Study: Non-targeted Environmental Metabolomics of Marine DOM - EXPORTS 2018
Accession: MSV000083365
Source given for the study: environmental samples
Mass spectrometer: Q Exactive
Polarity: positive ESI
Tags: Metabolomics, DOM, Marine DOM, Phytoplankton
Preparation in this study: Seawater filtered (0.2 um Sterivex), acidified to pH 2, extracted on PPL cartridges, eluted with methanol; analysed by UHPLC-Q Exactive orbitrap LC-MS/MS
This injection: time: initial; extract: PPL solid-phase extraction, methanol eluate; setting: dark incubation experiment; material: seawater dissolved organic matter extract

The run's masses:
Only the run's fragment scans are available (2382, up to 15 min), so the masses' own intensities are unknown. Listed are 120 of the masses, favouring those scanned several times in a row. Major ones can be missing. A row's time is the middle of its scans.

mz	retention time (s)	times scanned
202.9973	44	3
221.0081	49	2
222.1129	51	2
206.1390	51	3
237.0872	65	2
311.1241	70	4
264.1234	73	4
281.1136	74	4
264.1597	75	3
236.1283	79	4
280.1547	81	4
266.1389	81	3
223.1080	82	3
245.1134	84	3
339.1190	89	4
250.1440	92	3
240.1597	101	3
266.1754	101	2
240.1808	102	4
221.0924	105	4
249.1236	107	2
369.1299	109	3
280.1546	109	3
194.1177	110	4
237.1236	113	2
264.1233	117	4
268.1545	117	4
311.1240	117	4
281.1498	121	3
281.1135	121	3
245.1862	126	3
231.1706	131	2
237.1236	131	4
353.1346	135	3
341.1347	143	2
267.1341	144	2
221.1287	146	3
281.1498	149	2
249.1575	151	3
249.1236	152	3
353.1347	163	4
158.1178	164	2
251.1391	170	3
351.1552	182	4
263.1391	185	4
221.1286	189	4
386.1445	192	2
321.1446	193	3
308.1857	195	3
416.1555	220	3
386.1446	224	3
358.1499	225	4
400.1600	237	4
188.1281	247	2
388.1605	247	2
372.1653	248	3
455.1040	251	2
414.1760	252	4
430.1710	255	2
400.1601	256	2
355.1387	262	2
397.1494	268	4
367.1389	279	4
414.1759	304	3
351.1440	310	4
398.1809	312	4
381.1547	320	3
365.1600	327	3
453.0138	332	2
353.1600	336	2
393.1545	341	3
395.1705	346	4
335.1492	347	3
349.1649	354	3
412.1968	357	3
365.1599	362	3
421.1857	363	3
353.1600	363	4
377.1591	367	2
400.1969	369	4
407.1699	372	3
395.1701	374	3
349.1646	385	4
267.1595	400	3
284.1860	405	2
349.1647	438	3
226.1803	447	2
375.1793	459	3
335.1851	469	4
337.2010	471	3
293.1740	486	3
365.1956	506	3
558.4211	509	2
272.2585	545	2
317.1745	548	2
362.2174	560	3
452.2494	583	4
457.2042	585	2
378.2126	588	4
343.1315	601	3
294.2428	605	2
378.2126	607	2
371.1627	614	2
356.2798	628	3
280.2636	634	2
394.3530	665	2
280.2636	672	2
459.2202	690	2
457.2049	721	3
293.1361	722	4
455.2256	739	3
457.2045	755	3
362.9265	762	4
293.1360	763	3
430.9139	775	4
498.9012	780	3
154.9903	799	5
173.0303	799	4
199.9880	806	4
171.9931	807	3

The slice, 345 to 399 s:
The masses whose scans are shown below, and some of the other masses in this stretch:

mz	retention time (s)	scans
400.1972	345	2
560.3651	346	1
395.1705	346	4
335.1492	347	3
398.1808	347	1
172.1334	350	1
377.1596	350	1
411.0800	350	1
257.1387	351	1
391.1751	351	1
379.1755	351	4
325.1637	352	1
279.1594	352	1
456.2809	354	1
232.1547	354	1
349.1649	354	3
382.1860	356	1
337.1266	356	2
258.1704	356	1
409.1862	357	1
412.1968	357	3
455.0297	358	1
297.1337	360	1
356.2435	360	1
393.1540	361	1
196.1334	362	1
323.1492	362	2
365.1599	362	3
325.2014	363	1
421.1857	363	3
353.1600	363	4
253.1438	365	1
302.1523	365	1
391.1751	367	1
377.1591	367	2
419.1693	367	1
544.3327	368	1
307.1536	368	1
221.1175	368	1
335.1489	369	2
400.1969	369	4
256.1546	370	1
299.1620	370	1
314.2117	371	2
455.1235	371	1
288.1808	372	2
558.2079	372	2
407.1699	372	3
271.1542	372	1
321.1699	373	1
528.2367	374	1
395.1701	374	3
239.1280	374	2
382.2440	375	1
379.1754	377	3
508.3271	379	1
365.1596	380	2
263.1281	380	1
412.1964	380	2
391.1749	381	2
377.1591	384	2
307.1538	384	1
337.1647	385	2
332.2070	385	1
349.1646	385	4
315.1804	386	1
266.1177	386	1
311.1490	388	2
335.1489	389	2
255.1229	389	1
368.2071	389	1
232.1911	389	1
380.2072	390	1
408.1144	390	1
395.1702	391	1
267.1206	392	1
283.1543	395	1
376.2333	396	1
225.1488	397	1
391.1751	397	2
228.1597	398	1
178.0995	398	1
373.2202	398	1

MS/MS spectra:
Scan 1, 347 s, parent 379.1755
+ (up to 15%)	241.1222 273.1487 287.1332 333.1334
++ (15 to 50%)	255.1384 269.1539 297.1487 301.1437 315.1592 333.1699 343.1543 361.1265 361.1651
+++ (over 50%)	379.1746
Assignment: Ion C20H27O7+, likely [M+H]+ of C20H26O7; structure open.
Peak assignments: m/z 241.1222 C16H17O2+ | m/z 255.1384 C17H19O2+ | m/z 269.1539 C18H21O2+ | m/z 273.1487 C17H21O3+ | m/z 297.1487 C19H21O3+ | m/z 301.1437 C18H21O4+ (C2H6O3 lost) | m/z 315.1592 C19H23O4+ (CH2O2 + H2O lost) | m/z 333.1334 C18H21O6+ (C2H6O lost) | m/z 333.1699 C19H25O5+ (CH2O2 lost) | m/z 343.1543 C20H23O5+ (2 H2O lost) | m/z 361.1651 C20H25O6+ (H2O lost) | m/z 379.1746 C20H27O7+ precursor

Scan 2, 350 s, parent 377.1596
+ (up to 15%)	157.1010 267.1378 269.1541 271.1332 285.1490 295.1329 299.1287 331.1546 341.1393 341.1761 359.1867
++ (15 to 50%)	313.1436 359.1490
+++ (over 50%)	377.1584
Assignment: Ion formula C20H25O7+; adduct and structure open.
Peak assignments: m/z 157.1010 C12H13+ | m/z 267.1378 C18H19O2+ | m/z 269.1541 C18H21O2+ | m/z 271.1332 C17H19O3+ | m/z 285.1490 C18H21O3+ (C2H4O4 lost) | m/z 295.1329 C19H19O3+ | m/z 299.1287 C18H19O4+ (C2H6O3 lost) | m/z 313.1436 C19H21O4+ (CH2O2 + H2O lost) | m/z 331.1546 C19H23O5+ (CH2O2 lost) | m/z 341.1393 C20H21O5+ (2 H2O lost) | m/z 359.1490 C20H23O6+ (H2O lost) | m/z 377.1584 C20H25O7+ precursor

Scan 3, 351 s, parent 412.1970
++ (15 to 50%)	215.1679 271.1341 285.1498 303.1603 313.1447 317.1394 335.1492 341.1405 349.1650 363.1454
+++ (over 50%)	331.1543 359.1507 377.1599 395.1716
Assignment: Ion C20H30NO8+, likely [M+NH4]+ of C20H26O8; structure open.
Peak assignments: m/z 215.1679 C15H21N+• | m/z 317.1394 C18H21O5+ | m/z 331.1543 C19H23O5+ | m/z 335.1492 C18H23O6+ (C2H7NO2 lost) | m/z 349.1650 C19H25O6+ (CH5NO2 lost) | m/z 377.1599 C20H25O7+ (H2O + NH3 lost)

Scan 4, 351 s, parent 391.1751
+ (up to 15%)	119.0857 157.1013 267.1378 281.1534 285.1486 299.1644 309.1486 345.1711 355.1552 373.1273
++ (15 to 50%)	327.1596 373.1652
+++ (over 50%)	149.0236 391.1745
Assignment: Ion C21H27O7+, likely [M+H]+ of C21H26O7; structure open.
Peak assignments: m/z 119.0857 C9H11+ | m/z 149.0236 C8H5O3+ | m/z 157.1013 C12H13+ | m/z 267.1378 C18H19O2+ | m/z 281.1534 C19H21O2+ | m/z 285.1486 C18H21O3+ | m/z 299.1644 C19H23O3+ (C2H4O4 lost) | m/z 309.1486 C20H21O3+ | m/z 327.1596 C20H23O4+ (CH2O2 + H2O lost) | m/z 355.1552 C21H23O5+ (2 H2O lost) | m/z 373.1652 C21H25O6+ (H2O lost) | m/z 391.1745 C21H27O7+ precursor
Candidates for C21H26O7 [M+H]+, with the chance of each: Salvinorin B, COC(=O)C1CC(O)C(=O)C2C1(C)CCC1C(=O)OC(c3ccoc3)CC12C (0.24) | C=C1CC23CC1(O)CCC2C12C=COC(O1)C(C)(C(=O)OC)C2C3C(=O)OC (0.10) | CCOC(=O)C1CC(O)CC2C1C1CC3(OC(c4ccoc4)CC23C)C(=O)O1 (0.06) | not listed (0.60)

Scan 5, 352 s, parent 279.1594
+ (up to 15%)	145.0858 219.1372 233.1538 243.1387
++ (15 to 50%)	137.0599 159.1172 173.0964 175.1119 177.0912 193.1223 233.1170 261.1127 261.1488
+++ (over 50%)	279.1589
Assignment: Ion formula C16H23O4+; adduct and structure open.
Peak assignments: m/z 137.0599 C8H9O2+ | m/z 145.0858 C7H13O3+ | m/z 159.1172 C12H15+ | m/z 173.0964 C12H13O+ | m/z 175.1119 C12H15O+ | m/z 177.0912 C11H13O2+ | m/z 193.1223 C12H17O2+ (C4H6O2 lost) | m/z 219.1372 C14H19O2+ (C2H4O2 lost) | m/z 233.1170 C14H17O3+ (C2H6O lost) | m/z 233.1538 C15H21O2+ (CH2O2 lost) | m/z 243.1387 C16H19O2+ (2 H2O lost) | m/z 261.1488 C16H21O3+ (H2O lost) | m/z 279.1589 C16H23O4+ precursor

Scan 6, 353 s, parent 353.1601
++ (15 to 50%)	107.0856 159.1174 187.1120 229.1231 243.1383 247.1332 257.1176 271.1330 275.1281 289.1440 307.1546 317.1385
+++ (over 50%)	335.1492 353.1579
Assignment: Ion C18H25O7+, likely [M+H]+ of C18H24O7; structure open.
Peak assignments: m/z 107.0856 C8H11+ | m/z 159.1174 C12H15+ | m/z 187.1120 C13H15O+ | m/z 229.1231 C15H17O2+ | m/z 243.1383 C16H19O2+ | m/z 247.1332 C15H19O3+ | m/z 257.1176 C16H17O3+ | m/z 271.1330 C17H19O3+ | m/z 275.1281 C16H19O4+ (C2H6O3 lost) | m/z 289.1440 C17H21O4+ (CH2O2 + H2O lost) | m/z 307.1546 C17H23O5+ (CH2O2 lost) | m/z 317.1385 C18H21O5+ (2 H2O lost) | m/z 335.1492 C18H23O6+ (H2O lost) | m/z 353.1579 C18H25O7+ precursor

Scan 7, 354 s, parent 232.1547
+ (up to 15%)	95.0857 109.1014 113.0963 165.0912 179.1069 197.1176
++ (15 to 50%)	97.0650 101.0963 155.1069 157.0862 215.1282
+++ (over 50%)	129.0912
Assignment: Ion formula C11H22NO4+; adduct and structure open.
Peak assignments: m/z 95.0857 C7H11+ | m/z 97.0650 C6H9O+ | m/z 101.0963 C6H13O+ | m/z 113.0963 C7H13O+ | m/z 129.0912 C7H13O2+ | m/z 155.1069 C9H15O2+ (C2H7NO2 lost) | m/z 157.0862 C8H13O3+ (C3H9NO lost) | m/z 197.1176 C11H17O3+ (H2O + NH3 lost) | m/z 215.1282 C11H19O4+ (NH3 lost)

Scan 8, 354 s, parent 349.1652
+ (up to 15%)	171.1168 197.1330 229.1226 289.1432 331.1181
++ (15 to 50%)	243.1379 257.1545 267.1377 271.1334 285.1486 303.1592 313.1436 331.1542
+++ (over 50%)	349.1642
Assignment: Ion formula C19H25O6+; adduct and structure open.
Peak assignments: m/z 171.1168 C13H15+ | m/z 197.1330 C15H17+ | m/z 229.1226 C15H17O2+ | m/z 243.1379 C16H19O2+ | m/z 257.1545 C17H21O2+ (C2H4O4 lost) | m/z 267.1377 C18H19O2+ | m/z 271.1334 C17H19O3+ (C2H6O3 lost) | m/z 285.1486 C18H21O3+ (CH2O2 + H2O lost) | m/z 289.1432 C17H21O4+ (C2H4O2 lost) | m/z 303.1592 C18H23O4+ (CH2O2 lost) | m/z 313.1436 C19H21O4+ (2 H2O lost) | m/z 331.1542 C19H23O5+ (H2O lost) | m/z 349.1642 C19H25O6+ precursor

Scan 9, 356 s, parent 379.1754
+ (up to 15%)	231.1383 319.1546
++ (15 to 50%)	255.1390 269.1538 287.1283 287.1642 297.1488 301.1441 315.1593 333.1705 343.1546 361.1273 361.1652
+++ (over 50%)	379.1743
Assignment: Ion C20H27O7+, likely [M+H]+ of C20H26O7; structure open.
Peak assignments: m/z 231.1383 C15H19O2+ | m/z 255.1390 C17H19O2+ | m/z 269.1538 C18H21O2+ | m/z 287.1283 C17H19O4+ (C3H8O3 lost) | m/z 287.1642 C18H23O3+ (C2H4O4 lost) | m/z 297.1488 C19H21O3+ | m/z 301.1441 C18H21O4+ (C2H6O3 lost) | m/z 315.1593 C19H23O4+ (CH2O2 + H2O lost) | m/z 319.1546 C18H23O5+ (C2H4O2 lost) | m/z 333.1705 C19H25O5+ (CH2O2 lost) | m/z 343.1546 C20H23O5+ (2 H2O lost) | m/z 361.1652 C20H25O6+ (H2O lost) | m/z 379.1743 C20H27O7+ precursor

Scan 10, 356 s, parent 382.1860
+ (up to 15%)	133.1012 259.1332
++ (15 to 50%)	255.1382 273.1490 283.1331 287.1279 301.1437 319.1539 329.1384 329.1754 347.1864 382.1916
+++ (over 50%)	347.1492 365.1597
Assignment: Ion C19H28NO7+, likely [M+NH4]+ of C19H24O7; structure open.
Peak assignments: m/z 133.1012 C10H13+ | m/z 255.1382 C17H19O2+ | m/z 259.1332 C16H19O3+ | m/z 273.1490 C17H21O3+ | m/z 283.1331 C18H19O3+ | m/z 287.1279 C17H19O4+ | m/z 301.1437 C18H21O4+ | m/z 319.1539 C18H23O5+ (CH5NO2 lost) | m/z 329.1384 C19H21O5+ (2 H2O + NH3 lost) | m/z 347.1492 C19H23O6+ (H2O + NH3 lost) | m/z 365.1597 C19H25O7+ (NH3 lost)

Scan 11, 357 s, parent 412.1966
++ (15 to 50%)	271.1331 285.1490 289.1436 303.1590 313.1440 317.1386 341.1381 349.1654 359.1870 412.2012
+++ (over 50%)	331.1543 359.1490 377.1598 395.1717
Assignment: Ion C20H30NO8+, likely [M+NH4]+ of C20H26O8; structure open.
Peak assignments: m/z 271.1331 C17H19O3+ | m/z 285.1490 C18H21O3+ | m/z 289.1436 C17H21O4+ | m/z 303.1590 C18H23O4+ | m/z 313.1440 C19H21O4+ | m/z 317.1386 C18H21O5+ | m/z 331.1543 C19H23O5+ | m/z 341.1381 C20H21O5+ | m/z 349.1654 C19H25O6+ (CH5NO2 lost) | m/z 359.1490 C20H23O6+ (2 H2O + NH3 lost) | m/z 377.1598 C20H25O7+ (H2O + NH3 lost) | m/z 412.2012 C20H30NO8+ precursor

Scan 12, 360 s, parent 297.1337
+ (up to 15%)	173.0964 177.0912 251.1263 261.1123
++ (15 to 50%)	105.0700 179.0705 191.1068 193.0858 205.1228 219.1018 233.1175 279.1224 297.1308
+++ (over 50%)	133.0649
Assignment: Ion formula C15H21O6+; adduct and structure open.
Peak assignments: m/z 105.0700 C8H9+ | m/z 133.0649 C9H9O+ | m/z 173.0964 C12H13O+ | m/z 177.0912 C11H13O2+ | m/z 179.0705 C10H11O3+ | m/z 191.1068 C12H15O2+ | m/z 193.0858 C11H13O3+ | m/z 205.1228 C13H17O2+ (C2H4O4 lost) | m/z 219.1018 C13H15O3+ (C2H6O3 lost) | m/z 233.1175 C14H17O3+ (CH2O2 + H2O lost) | m/z 261.1123 C15H17O4+ (2 H2O lost) | m/z 279.1224 C15H19O5+ (H2O lost) | m/z 297.1308 C15H21O6+ precursor

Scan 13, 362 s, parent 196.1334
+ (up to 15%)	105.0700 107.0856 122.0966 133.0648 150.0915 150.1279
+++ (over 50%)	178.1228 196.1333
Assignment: Ion formula C11H18NO2+; adduct and structure open.
Peak assignments: m/z 150.0915 C9H12NO+ (C2H6O lost) | m/z 178.1228 C11H16NO+ (H2O lost) | m/z 196.1333 C11H18NO2+ precursor

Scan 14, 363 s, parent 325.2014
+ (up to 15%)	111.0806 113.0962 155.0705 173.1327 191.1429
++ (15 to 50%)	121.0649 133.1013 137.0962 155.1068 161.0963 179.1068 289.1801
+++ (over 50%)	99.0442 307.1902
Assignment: Ion formula C18H29O5+; adduct and structure open.
Peak assignments: m/z 99.0442 C5H7O2+ | m/z 111.0806 C7H11O+ | m/z 113.0962 C7H13O+ | m/z 121.0649 C8H9O+ | m/z 133.1013 C10H13+ | m/z 137.0962 C9H13O+ | m/z 155.0705 C8H11O3+ | m/z 155.1068 C9H15O2+ | m/z 161.0963 C11H13O+ | m/z 173.1327 C13H17+ | m/z 179.1068 C11H15O2+ | m/z 191.1429 C13H19O+ | m/z 289.1801 C18H25O3+ (2 H2O lost) | m/z 307.1902 C18H27O4+ (H2O lost)

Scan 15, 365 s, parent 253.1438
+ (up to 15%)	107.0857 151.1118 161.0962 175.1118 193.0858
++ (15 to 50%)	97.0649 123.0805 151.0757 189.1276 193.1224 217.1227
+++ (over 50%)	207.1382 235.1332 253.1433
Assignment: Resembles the [M+H-H2O]+ spectrum of artemisinin (CC1CCC2C(C)C(=O)OC3OC4(C)CCC1C32OO4, m/z 265.1434); the precursor differs by -C. That gives C14H21O4+. The link is tentative.
Peak assignments: m/z 97.0649 C6H9O+ | m/z 107.0857 C8H11+ | m/z 151.0757 C9H11O2+ | m/z 151.1118 C10H15O+ | m/z 161.0962 C11H13O+ (C3H8O3 lost) | m/z 175.1118 C12H15O+ (C2H6O3 lost) | m/z 189.1276 C13H17O+ (CH2O2 + H2O lost) | m/z 193.1224 C12H17O2+ (C2H4O2 lost) | m/z 207.1382 C13H19O2+ (CH2O2 lost) | m/z 217.1227 C14H17O2+ (2 H2O lost) | m/z 235.1332 C14H19O3+ (H2O lost) | m/z 253.1433 C14H21O4+ precursor

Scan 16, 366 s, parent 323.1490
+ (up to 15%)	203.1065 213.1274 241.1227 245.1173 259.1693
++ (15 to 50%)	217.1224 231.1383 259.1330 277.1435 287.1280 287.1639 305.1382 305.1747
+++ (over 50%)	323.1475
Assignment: Ion C17H23O6+, likely [M+H]+ of C17H22O6; structure open.
Peak assignments: m/z 203.1065 C13H15O2+ | m/z 213.1274 C15H17O+ | m/z 217.1224 C14H17O2+ | m/z 231.1383 C15H19O2+ (C2H4O4 lost) | m/z 241.1227 C16H17O2+ | m/z 245.1173 C15H17O3+ (C2H6O3 lost) | m/z 259.1330 C16H19O3+ (CH2O2 + H2O lost) | m/z 277.1435 C16H21O4+ (CH2O2 lost) | m/z 287.1280 C17H19O4+ (2 H2O lost) | m/z 305.1382 C17H21O5+ (H2O lost) | m/z 323.1475 C17H23O6+ precursor
Candidates for C17H22O6 [M+H]+, with the chance of each: CC(C)(C)C12CC3OC(=O)C4(CCCC34C13COC(=O)C3O)O2 (0.06) | CC12CCCC3(C)C1C(OC2=O)C1OC12COC(=O)CCC32O (in silico) (0.04) | not listed (0.90)

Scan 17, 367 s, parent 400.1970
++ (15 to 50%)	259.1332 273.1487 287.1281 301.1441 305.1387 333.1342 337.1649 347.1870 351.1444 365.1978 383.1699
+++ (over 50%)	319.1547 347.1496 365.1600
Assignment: Ion C19H30NO8+, likely [M+NH4]+ of C19H26O8; structure open.
Peak assignments: m/z 259.1332 C16H19O3+ | m/z 273.1487 C17H21O3+ | m/z 287.1281 C17H19O4+ | m/z 301.1441 C18H21O4+ | m/z 305.1387 C17H21O5+ | m/z 319.1547 C18H23O5+ | m/z 333.1342 C18H21O6+ | m/z 337.1649 C18H25O6+ (CH5NO2 lost) | m/z 347.1496 C19H23O6+ (2 H2O + NH3 lost) | m/z 351.1444 C18H23O7+ | m/z 365.1600 C19H25O7+ (H2O + NH3 lost) | m/z 383.1699 C19H27O8+ (NH3 lost)

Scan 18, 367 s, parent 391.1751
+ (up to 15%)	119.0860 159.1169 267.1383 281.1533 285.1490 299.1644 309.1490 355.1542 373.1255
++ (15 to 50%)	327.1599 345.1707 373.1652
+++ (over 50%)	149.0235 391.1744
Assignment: Ion C21H27O7+, likely [M+H]+ of C21H26O7; structure open.
Peak assignments: m/z 119.0860 C9H11+ | m/z 149.0235 C8H5O3+ | m/z 159.1169 C12H15+ | m/z 267.1383 C18H19O2+ | m/z 281.1533 C19H21O2+ | m/z 285.1490 C18H21O3+ | m/z 299.1644 C19H23O3+ (C2H4O4 lost) | m/z 309.1490 C20H21O3+ | m/z 327.1599 C20H23O4+ (CH2O2 + H2O lost) | m/z 345.1707 C20H25O5+ (CH2O2 lost) | m/z 355.1542 C21H23O5+ (2 H2O lost) | m/z 373.1652 C21H25O6+ (H2O lost) | m/z 391.1744 C21H27O7+ precursor
Candidates for C21H26O7 [M+H]+, with the chance of each: Salvinorin B, COC(=O)C1CC(O)C(=O)C2C1(C)CCC1C(=O)OC(c3ccoc3)CC12C (0.24) | C=C1CC23CC1(O)CCC2C12C=COC(O1)C(C)(C(=O)OC)C2C3C(=O)OC (0.10) | CCOC(=O)C1CC(O)CC2C1C1CC3(OC(c4ccoc4)CC23C)C(=O)O1 (0.06) | not listed (0.60)

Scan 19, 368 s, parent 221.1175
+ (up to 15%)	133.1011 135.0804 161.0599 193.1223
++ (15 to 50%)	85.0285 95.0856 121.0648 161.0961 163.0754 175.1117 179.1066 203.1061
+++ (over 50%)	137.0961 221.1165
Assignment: Ion formula C13H17O3+; adduct and structure open.
Peak assignments: m/z 85.0285 C4H5O2+ | m/z 95.0856 C7H11+ | m/z 121.0648 C8H9O+ | m/z 133.1011 C10H13+ (C3H4O3 lost) | m/z 135.0804 C9H11O+ (C4H6O2 lost) | m/z 137.0961 C9H13O+ (C4H4O2 lost) | m/z 161.0599 C10H9O2+ (C3H8O lost) | m/z 161.0961 C11H13O+ (C2H4O2 lost) | m/z 163.0754 C10H11O2+ (C3H6O lost) | m/z 175.1117 C12H15O+ (CH2O2 lost) | m/z 179.1066 C11H15O2+ (C2H2O lost) | m/z 193.1223 C12H17O2+ (CO lost) | m/z 203.1061 C13H15O2+ (H2O lost) | m/z 221.1165 C13H17O3+ precursor

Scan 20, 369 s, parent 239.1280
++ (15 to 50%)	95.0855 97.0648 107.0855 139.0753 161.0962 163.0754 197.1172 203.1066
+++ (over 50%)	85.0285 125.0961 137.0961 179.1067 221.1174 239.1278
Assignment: Ion formula C13H19O4+; adduct and structure open.
Peak assignments: m/z 85.0285 C4H5O2+ | m/z 95.0855 C7H11+ | m/z 97.0648 C6H9O+ | m/z 107.0855 C8H11+ | m/z 125.0961 C8H13O+ | m/z 137.0961 C9H13O+ | m/z 139.0753 C8H11O2+ | m/z 161.0962 C11H13O+ (C2H6O3 lost) | m/z 163.0754 C10H11O2+ (C3H8O2 lost) | m/z 179.1067 C11H15O2+ (C2H4O2 lost) | m/z 197.1172 C11H17O3+ (C2H2O lost) | m/z 203.1066 C13H15O2+ (2 H2O lost) | m/z 221.1174 C13H17O3+ (H2O lost) | m/z 239.1278 C13H19O4+ precursor

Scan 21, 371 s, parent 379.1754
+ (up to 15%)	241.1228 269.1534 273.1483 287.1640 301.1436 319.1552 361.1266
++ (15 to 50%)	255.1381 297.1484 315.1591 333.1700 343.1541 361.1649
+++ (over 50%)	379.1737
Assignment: Ion C20H27O7+, likely [M+H]+ of C20H26O7; structure open.
Peak assignments: m/z 241.1228 C16H17O2+ | m/z 255.1381 C17H19O2+ | m/z 269.1534 C18H21O2+ | m/z 273.1483 C17H21O3+ | m/z 287.1640 C18H23O3+ (C2H4O4 lost) | m/z 297.1484 C19H21O3+ | m/z 301.1436 C18H21O4+ (C2H6O3 lost) | m/z 315.1591 C19H23O4+ (CH2O2 + H2O lost) | m/z 319.1552 C18H23O5+ (C2H4O2 lost) | m/z 333.1700 C19H25O5+ (CH2O2 lost) | m/z 343.1541 C20H23O5+ (2 H2O lost) | m/z 361.1649 C20H25O6+ (H2O lost) | m/z 379.1737 C20H27O7+ precursor

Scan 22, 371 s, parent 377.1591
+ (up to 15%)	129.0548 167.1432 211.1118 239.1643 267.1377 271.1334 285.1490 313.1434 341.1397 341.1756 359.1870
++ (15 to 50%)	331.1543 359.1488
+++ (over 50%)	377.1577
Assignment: Ion formula C20H25O7+; adduct and structure open.
Peak assignments: m/z 129.0548 C6H9O3+ | m/z 167.1432 C11H19O+ | m/z 211.1118 C15H15O+ | m/z 267.1377 C18H19O2+ | m/z 271.1334 C17H19O3+ | m/z 285.1490 C18H21O3+ (C2H4O4 lost) | m/z 313.1434 C19H21O4+ (CH2O2 + H2O lost) | m/z 331.1543 C19H23O5+ (CH2O2 lost) | m/z 359.1488 C20H23O6+ (H2O lost) | m/z 377.1577 C20H25O7+ precursor

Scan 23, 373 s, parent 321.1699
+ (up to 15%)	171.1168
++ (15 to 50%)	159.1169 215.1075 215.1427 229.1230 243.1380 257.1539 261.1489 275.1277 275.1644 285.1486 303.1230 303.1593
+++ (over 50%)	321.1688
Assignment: Ion C18H25O5+, likely [M+H]+ of C18H24O5; structure open.
Peak assignments: m/z 159.1169 C12H15+ | m/z 171.1168 C13H15+ | m/z 215.1075 C14H15O2+ | m/z 215.1427 C15H19O+ | m/z 229.1230 C15H17O2+ (C3H8O3 lost) | m/z 243.1380 C16H19O2+ (C2H6O3 lost) | m/z 257.1539 C17H21O2+ (CH2O2 + H2O lost) | m/z 261.1489 C16H21O3+ (C2H4O2 lost) | m/z 275.1277 C16H19O4+ (C2H6O lost) | m/z 275.1644 C17H23O3+ (CH2O2 lost) | m/z 285.1486 C18H21O3+ (2 H2O lost) | m/z 303.1593 C18H23O4+ (H2O lost) | m/z 321.1688 C18H25O5+ precursor

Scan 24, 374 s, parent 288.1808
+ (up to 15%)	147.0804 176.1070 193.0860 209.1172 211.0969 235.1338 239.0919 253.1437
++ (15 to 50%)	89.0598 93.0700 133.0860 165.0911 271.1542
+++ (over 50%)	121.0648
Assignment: Ion formula C14H26NO5+; adduct and structure open. Class: Phenol ethers.
Peak assignments: m/z 89.0598 C4H9O2+ | m/z 93.0700 C7H9+ | m/z 121.0648 C8H9O+ | m/z 133.0860 C6H13O3+ | m/z 147.0804 C10H11O+ | m/z 176.1070 C11H14NO+ | m/z 193.0860 C11H13O3+ | m/z 209.1172 C12H17O3+ | m/z 211.0969 C11H15O4+ | m/z 235.1338 C14H19O3+ (2 H2O + NH3 lost) | m/z 253.1437 C14H21O4+ (H2O + NH3 lost) | m/z 271.1542 C14H23O5+ (NH3 lost)

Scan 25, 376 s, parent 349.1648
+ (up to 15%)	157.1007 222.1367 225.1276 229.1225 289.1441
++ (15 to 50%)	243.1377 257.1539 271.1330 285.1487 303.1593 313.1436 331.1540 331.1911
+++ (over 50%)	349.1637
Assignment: Ion formula C19H25O6+; adduct and structure open.
Peak assignments: m/z 157.1007 C12H13+ | m/z 225.1276 C16H17O+ | m/z 229.1225 C15H17O2+ | m/z 243.1377 C16H19O2+ | m/z 257.1539 C17H21O2+ (C2H4O4 lost) | m/z 271.1330 C17H19O3+ (C2H6O3 lost) | m/z 285.1487 C18H21O3+ (CH2O2 + H2O lost) | m/z 289.1441 C17H21O4+ (C2H4O2 lost) | m/z 303.1593 C18H23O4+ (CH2O2 lost) | m/z 313.1436 C19H21O4+ (2 H2O lost) | m/z 331.1540 C19H23O5+ (H2O lost) | m/z 349.1637 C19H25O6+ precursor

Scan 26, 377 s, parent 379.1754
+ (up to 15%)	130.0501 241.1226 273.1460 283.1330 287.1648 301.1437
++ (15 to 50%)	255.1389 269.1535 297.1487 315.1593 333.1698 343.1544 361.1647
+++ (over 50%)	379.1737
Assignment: Ion C20H27O7+, likely [M+H]+ of C20H26O7; structure open.
Peak assignments: m/z 241.1226 C16H17O2+ | m/z 255.1389 C17H19O2+ | m/z 269.1535 C18H21O2+ | m/z 283.1330 C18H19O3+ | m/z 287.1648 C18H23O3+ (C2H4O4 lost) | m/z 297.1487 C19H21O3+ | m/z 301.1437 C18H21O4+ (C2H6O3 lost) | m/z 315.1593 C19H23O4+ (CH2O2 + H2O lost) | m/z 333.1698 C19H25O5+ (CH2O2 lost) | m/z 343.1544 C20H23O5+ (2 H2O lost) | m/z 361.1647 C20H25O6+ (H2O lost) | m/z 379.1737 C20H27O7+ precursor

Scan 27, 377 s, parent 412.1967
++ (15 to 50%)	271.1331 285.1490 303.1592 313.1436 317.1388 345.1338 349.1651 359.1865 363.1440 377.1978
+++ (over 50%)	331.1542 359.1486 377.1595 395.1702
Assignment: Ion C20H30NO8+, likely [M+NH4]+ of C20H26O8; structure open.
Peak assignments: m/z 271.1331 C17H19O3+ | m/z 285.1490 C18H21O3+ | m/z 303.1592 C18H23O4+ | m/z 313.1436 C19H21O4+ | m/z 317.1388 C18H21O5+ | m/z 331.1542 C19H23O5+ | m/z 345.1338 C19H21O6+ | m/z 349.1651 C19H25O6+ (CH5NO2 lost) | m/z 359.1486 C20H23O6+ (2 H2O + NH3 lost) | m/z 363.1440 C19H23O7+ | m/z 377.1595 C20H25O7+ (H2O + NH3 lost) | m/z 395.1702 C20H27O8+ (NH3 lost)

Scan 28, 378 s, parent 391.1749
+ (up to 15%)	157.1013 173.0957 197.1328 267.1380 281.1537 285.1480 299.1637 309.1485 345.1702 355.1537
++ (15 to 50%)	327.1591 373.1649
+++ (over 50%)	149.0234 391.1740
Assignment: Ion C21H27O7+, likely [M+H]+ of C21H26O7; structure open.
Peak assignments: m/z 149.0234 C8H5O3+ | m/z 157.1013 C12H13+ | m/z 173.0957 C12H13O+ | m/z 197.1328 C15H17+ | m/z 267.1380 C18H19O2+ | m/z 281.1537 C19H21O2+ | m/z 285.1480 C18H21O3+ | m/z 299.1637 C19H23O3+ (C2H4O4 lost) | m/z 309.1485 C20H21O3+ | m/z 327.1591 C20H23O4+ (CH2O2 + H2O lost) | m/z 345.1702 C20H25O5+ (CH2O2 lost) | m/z 355.1537 C21H23O5+ (2 H2O lost) | m/z 373.1649 C21H25O6+ (H2O lost) | m/z 391.1740 C21H27O7+ precursor

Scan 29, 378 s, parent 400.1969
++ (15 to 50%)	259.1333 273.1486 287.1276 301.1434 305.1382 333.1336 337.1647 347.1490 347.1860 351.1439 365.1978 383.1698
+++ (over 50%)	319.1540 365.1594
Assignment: Ion C19H30NO8+, likely [M+NH4]+ of C19H26O8; structure open.
Peak assignments: m/z 259.1333 C16H19O3+ | m/z 273.1486 C17H21O3+ | m/z 287.1276 C17H19O4+ | m/z 301.1434 C18H21O4+ | m/z 305.1382 C17H21O5+ | m/z 319.1540 C18H23O5+ | m/z 333.1336 C18H21O6+ | m/z 337.1647 C18H25O6+ (CH5NO2 lost) | m/z 347.1490 C19H23O6+ (2 H2O + NH3 lost) | m/z 351.1439 C18H23O7+ | m/z 365.1594 C19H25O7+ (H2O + NH3 lost) | m/z 383.1698 C19H27O8+ (NH3 lost)

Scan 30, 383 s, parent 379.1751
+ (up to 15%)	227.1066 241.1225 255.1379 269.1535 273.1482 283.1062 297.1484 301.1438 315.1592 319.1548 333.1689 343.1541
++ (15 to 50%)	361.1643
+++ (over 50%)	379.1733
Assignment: Ion formula C20H27O7+; adduct and structure open.
Peak assignments: m/z 227.1066 C15H15O2+ | m/z 241.1225 C16H17O2+ | m/z 255.1379 C17H19O2+ | m/z 269.1535 C18H21O2+ | m/z 273.1482 C17H21O3+ | m/z 297.1484 C19H21O3+ | m/z 301.1438 C18H21O4+ (C2H6O3 lost) | m/z 315.1592 C19H23O4+ (CH2O2 + H2O lost) | m/z 319.1548 C18H23O5+ (C2H4O2 lost) | m/z 333.1689 C19H25O5+ (CH2O2 lost) | m/z 343.1541 C20H23O5+ (2 H2O lost) | m/z 361.1643 C20H25O6+ (H2O lost) | m/z 379.1733 C20H27O7+ precursor

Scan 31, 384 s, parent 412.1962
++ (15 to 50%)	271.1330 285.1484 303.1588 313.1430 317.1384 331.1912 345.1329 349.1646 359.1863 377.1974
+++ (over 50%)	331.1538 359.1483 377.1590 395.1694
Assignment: Ion C20H30NO8+, likely [M+NH4]+ of C20H26O8; structure open.
Peak assignments: m/z 271.1330 C17H19O3+ | m/z 285.1484 C18H21O3+ | m/z 303.1588 C18H23O4+ | m/z 313.1430 C19H21O4+ | m/z 317.1384 C18H21O5+ | m/z 331.1538 C19H23O5+ | m/z 345.1329 C19H21O6+ | m/z 349.1646 C19H25O6+ (CH5NO2 lost) | m/z 359.1483 C20H23O6+ (2 H2O + NH3 lost) | m/z 377.1590 C20H25O7+ (H2O + NH3 lost) | m/z 395.1694 C20H27O8+ (NH3 lost)

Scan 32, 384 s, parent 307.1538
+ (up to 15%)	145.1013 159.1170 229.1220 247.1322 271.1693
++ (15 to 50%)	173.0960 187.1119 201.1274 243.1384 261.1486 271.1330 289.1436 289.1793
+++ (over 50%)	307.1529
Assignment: Ion formula C17H23O5+; adduct and structure open.
Peak assignments: m/z 145.1013 C11H13+ | m/z 159.1170 C12H15+ | m/z 173.0960 C12H13O+ | m/z 187.1119 C13H15O+ | m/z 201.1274 C14H17O+ | m/z 229.1220 C15H17O2+ (C2H6O3 lost) | m/z 243.1384 C16H19O2+ (CH2O2 + H2O lost) | m/z 247.1322 C15H19O3+ (C2H4O2 lost) | m/z 261.1486 C16H21O3+ (CH2O2 lost) | m/z 271.1330 C17H19O3+ (2 H2O lost) | m/z 289.1436 C17H21O4+ (H2O lost) | m/z 307.1529 C17H23O5+ precursor

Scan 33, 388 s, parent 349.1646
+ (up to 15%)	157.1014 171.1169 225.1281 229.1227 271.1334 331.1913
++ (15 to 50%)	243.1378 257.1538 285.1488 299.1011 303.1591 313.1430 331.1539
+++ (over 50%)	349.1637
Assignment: Ion formula C19H25O6+; adduct and structure open.
Peak assignments: m/z 157.1014 C12H13+ | m/z 171.1169 C13H15+ | m/z 225.1281 C16H17O+ | m/z 229.1227 C15H17O2+ | m/z 243.1378 C16H19O2+ | m/z 257.1538 C17H21O2+ (C2H4O4 lost) | m/z 271.1334 C17H19O3+ (C2H6O3 lost) | m/z 285.1488 C18H21O3+ (CH2O2 + H2O lost) | m/z 303.1591 C18H23O4+ (CH2O2 lost) | m/z 313.1430 C19H21O4+ (2 H2O lost) | m/z 331.1539 C19H23O5+ (H2O lost) | m/z 349.1637 C19H25O6+ precursor

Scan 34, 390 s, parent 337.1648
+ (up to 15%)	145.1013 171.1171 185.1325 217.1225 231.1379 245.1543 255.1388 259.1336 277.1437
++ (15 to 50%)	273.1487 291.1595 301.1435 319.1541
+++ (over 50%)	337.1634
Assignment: Ion C18H25O6+, likely [M+H]+ of C18H24O6; structure open.
Peak assignments: m/z 145.1013 C11H13+ | m/z 171.1171 C13H15+ | m/z 185.1325 C14H17+ | m/z 217.1225 C14H17O2+ | m/z 231.1379 C15H19O2+ | m/z 245.1543 C16H21O2+ (C2H4O4 lost) | m/z 255.1388 C17H19O2+ | m/z 259.1336 C16H19O3+ (C2H6O3 lost) | m/z 273.1487 C17H21O3+ (CH2O2 + H2O lost) | m/z 277.1437 C16H21O4+ (C2H4O2 lost) | m/z 291.1595 C17H23O4+ (CH2O2 lost) | m/z 301.1435 C18H21O4+ (2 H2O lost) | m/z 319.1541 C18H23O5+ (H2O lost) | m/z 337.1634 C18H25O6+ precursor

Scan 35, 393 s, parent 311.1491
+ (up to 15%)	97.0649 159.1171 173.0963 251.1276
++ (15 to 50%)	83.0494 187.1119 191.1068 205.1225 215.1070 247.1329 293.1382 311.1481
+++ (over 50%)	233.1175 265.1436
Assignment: Ion C16H23O6+, likely [M+H]+ of C16H22O6; structure open.
Peak assignments: m/z 83.0494 C5H7O+ | m/z 97.0649 C6H9O+ | m/z 159.1171 C12H15+ | m/z 173.0963 C12H13O+ | m/z 187.1119 C13H15O+ | m/z 191.1068 C12H15O2+ | m/z 205.1225 C13H17O2+ | m/z 215.1070 C14H15O2+ | m/z 233.1175 C14H17O3+ (C2H6O3 lost) | m/z 247.1329 C15H19O3+ (CH2O2 + H2O lost) | m/z 251.1276 C14H19O4+ (C2H4O2 lost) | m/z 265.1436 C15H21O4+ (CH2O2 lost) | m/z 293.1382 C16H21O5+ (H2O lost) | m/z 311.1481 C16H23O6+ precursor

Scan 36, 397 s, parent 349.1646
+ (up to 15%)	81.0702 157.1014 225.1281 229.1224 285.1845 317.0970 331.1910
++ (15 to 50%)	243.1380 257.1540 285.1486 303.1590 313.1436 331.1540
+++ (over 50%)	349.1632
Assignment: Ion C19H25O6+, likely [M+H]+ of C19H24O6; structure open.
Peak assignments: m/z 81.0702 C6H9+ | m/z 157.1014 C12H13+ | m/z 225.1281 C16H17O+ | m/z 229.1224 C15H17O2+ | m/z 243.1380 C16H19O2+ | m/z 257.1540 C17H21O2+ (C2H4O4 lost) | m/z 285.1486 C18H21O3+ (CH2O2 + H2O lost) | m/z 303.1590 C18H23O4+ (CH2O2 lost) | m/z 313.1436 C19H21O4+ (2 H2O lost) | m/z 331.1540 C19H23O5+ (H2O lost) | m/z 349.1632 C19H25O6+ precursor

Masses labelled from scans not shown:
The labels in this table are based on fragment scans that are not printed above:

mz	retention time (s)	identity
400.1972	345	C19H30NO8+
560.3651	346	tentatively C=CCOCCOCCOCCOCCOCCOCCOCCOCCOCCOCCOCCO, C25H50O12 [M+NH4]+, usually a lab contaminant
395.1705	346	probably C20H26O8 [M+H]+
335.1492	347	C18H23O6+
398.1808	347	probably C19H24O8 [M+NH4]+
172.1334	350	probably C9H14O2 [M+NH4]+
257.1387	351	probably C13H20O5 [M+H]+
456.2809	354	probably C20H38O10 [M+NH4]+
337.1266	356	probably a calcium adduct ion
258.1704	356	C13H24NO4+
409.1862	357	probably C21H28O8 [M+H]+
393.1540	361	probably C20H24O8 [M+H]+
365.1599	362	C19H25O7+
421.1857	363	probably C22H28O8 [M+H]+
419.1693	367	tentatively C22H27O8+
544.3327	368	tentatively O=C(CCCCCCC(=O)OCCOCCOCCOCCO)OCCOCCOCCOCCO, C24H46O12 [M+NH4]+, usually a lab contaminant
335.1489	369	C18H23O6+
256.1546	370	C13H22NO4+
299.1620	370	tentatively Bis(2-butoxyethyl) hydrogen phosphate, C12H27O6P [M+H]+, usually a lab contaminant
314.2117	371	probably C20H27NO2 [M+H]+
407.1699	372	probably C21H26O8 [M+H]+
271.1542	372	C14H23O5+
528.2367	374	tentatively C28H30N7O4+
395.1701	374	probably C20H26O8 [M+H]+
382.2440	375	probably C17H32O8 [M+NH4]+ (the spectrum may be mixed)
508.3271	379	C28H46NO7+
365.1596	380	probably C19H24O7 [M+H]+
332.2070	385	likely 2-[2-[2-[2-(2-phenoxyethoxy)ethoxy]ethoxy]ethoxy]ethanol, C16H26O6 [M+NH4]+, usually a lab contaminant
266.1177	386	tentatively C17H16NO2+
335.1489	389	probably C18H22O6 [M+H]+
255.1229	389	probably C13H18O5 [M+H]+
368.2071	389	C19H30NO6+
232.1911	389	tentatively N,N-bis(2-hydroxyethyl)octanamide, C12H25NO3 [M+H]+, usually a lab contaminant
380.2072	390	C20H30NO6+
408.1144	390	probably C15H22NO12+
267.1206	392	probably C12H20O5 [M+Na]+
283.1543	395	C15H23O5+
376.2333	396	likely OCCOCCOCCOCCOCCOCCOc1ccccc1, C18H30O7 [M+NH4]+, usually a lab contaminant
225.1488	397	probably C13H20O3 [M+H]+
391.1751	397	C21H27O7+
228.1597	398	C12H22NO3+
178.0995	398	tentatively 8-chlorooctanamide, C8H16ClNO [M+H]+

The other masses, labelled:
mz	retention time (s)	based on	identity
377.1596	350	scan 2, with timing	probably [M+H-H2O]+ of the molecule that gives 395.1705 (C20H26O8)
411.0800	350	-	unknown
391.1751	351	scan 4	probably C21H26O7 [M+H]+
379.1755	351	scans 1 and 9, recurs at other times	probably C20H26O7 [M+H]+ (perhaps background, or a peak's tail)
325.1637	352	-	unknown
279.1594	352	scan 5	C16H23O4+
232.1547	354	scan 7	C11H22NO4+
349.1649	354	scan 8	C19H25O6+
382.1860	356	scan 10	probably C19H24O7 [M+NH4]+
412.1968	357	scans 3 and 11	probably C20H26O8 [M+NH4]+
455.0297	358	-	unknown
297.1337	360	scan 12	C15H21O6+
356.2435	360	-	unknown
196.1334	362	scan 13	C11H18NO2+
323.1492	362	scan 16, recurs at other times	probably C17H22O6 [M+H]+ (perhaps background, or a peak's tail)
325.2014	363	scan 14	C18H29O5+
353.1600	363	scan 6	probably C18H24O7 [M+H]+
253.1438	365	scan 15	C14H21O4+
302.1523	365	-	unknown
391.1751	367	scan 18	probably C21H26O7 [M+H]+
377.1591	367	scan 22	C20H25O7+
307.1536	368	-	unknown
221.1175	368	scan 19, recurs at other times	C13H17O3+ (perhaps background, or a peak's tail)
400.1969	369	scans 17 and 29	probably C19H26O8 [M+NH4]+
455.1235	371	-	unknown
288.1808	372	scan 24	C14H26NO5+, in a PEG-type series, so probably a contaminant
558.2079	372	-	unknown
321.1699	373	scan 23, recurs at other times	probably C18H24O5 [M+H]+ (perhaps background, or a peak's tail)
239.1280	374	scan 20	C13H19O4+
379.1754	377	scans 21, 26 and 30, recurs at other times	probably C20H26O7 [M+H]+ (perhaps background, or a peak's tail)
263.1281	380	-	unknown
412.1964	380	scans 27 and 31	probably C20H26O8 [M+NH4]+
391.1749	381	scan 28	probably C21H26O7 [M+H]+
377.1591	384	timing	probably [M+H-H2O]+ of the molecule that gives 412.1964 (C20H26O8)
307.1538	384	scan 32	C17H23O5+
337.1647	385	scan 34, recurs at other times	probably C18H24O6 [M+H]+ (perhaps background, or a peak's tail)
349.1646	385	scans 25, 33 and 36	probably C19H24O6 [M+H]+
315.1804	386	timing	probably [M+H]+ of the molecule that gives 332.2070 (C16H26O6), usually a lab contaminant
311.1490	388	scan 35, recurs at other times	probably C16H22O6 [M+H]+ (perhaps background, or a peak's tail)
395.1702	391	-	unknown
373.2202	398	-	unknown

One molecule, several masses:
- At 346 s, 2 masses probably come from one molecule, C20H26O8: 395.1705 [M+H]+ and 377.1596 [M+H-H2O]+.
- At 380 s, 2 masses probably come from one molecule, C20H26O8: 412.1964 [M+NH4]+ and 377.1591 [M+H-H2O]+.
- At 385 s, 2 masses probably come from one molecule, likely 2-[2-[2-[2-(2-phenoxyethoxy)ethoxy]ethoxy]ethoxy]ethanol (C16H26O6), usually a lab contaminant: 332.2070 [M+NH4]+ and 315.1804 [M+H]+.